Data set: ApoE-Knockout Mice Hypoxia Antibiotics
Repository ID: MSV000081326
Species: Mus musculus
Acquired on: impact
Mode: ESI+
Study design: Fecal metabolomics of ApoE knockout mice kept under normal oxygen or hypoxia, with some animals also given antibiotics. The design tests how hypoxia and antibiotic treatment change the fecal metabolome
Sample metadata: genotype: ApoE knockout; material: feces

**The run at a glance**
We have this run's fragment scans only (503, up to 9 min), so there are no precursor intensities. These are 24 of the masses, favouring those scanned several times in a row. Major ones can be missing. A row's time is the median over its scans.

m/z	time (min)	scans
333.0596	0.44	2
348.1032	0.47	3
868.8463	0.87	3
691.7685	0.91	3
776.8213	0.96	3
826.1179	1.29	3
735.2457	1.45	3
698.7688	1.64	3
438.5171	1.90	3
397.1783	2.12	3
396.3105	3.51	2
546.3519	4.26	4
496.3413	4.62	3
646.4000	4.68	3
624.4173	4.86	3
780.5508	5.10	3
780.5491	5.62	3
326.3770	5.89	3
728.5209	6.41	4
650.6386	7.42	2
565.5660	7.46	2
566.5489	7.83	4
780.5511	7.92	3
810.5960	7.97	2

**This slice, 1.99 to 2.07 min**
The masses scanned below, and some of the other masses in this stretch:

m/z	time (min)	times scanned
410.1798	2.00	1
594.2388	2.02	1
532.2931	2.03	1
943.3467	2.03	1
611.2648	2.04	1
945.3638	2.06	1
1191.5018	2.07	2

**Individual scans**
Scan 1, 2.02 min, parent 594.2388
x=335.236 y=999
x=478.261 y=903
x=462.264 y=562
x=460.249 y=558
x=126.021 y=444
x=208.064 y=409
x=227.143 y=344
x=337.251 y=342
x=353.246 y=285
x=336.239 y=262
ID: Ion C26H44NO10S2+, likely [M+H]+ of C26H43NO10S2; structure open. Class: Steroids and steroid derivatives.
Peak assignments: 478.261 C22H40NO10+; 460.249 C23H40O7S+•; 353.246 C24H33O2+; 337.251 C24H33O+; 335.236 C24H31O+; 227.143 C16H19O+; 208.064 C7H14NO4S+; 126.021 C2H8NO3S+
Candidates for C26H43NO10S2 [M+H]+, with the chance of each: CC(CCC(=O)NCCS(=O)(=O)O)C1CCC2C3C(=O)CC4CC(OS(=O)(=O)O)CCC4(C)C3CC(O)C12C (in silico): 0.04; CC(CCC(=O)NCCS(=O)(=O)O)C1CCC2C3C(OS(=O)(=O)O)CC4CC(=O)CCC4(C)C3CC(O)C12C (in silico): 0.03; CC(CCC(=O)NCCS(=O)(=O)O)C1CCC2C3C(O)CC4CC(=O)CCC4(C)C3CC(OS(=O)(=O)O)C12C (in silico): 0.03; not listed: 0.90

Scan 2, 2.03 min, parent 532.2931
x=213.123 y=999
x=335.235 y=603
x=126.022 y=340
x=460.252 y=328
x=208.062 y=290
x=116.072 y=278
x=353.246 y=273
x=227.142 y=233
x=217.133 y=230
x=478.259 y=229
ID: Ion formula probably C26H46NO8S+.
Peak assignments: 460.252 C26H38NO4S+; 353.246 C24H33O2+; 335.235 C24H31O+; 227.142 C16H19O+; 208.062 C7H14NO4S+; 126.022 C2H8NO3S+

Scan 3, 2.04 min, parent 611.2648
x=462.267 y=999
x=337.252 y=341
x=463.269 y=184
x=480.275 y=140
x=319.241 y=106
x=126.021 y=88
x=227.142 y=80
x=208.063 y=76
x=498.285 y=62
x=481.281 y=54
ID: Elutes with scan 1, and together they fit one molecule, C26H43NO10S2, as [M+H]+ there and [M+NH4]+ here. So this ion is probably C26H47N2O10S2+.
Peak assignments: 481.281 C23H45O8S+; 462.267 C22H40NO9+; 227.142 C16H19O+; 208.063 C7H14NO4S+

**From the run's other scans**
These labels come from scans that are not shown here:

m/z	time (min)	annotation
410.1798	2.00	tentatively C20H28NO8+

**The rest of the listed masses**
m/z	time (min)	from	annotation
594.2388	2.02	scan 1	probably C26H43NO10S2 [M+H]+
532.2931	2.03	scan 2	tentatively C26H46NO8S+
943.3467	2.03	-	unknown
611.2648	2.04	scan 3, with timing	probably [M+NH4]+ of the molecule that gives 594.2388 (C26H43NO10S2)
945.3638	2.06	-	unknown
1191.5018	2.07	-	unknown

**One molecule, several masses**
- At 2.02 min, 2 masses probably come from one molecule, C26H43NO10S2: 594.2388 [M+H]+ and 611.2648 [M+NH4]+.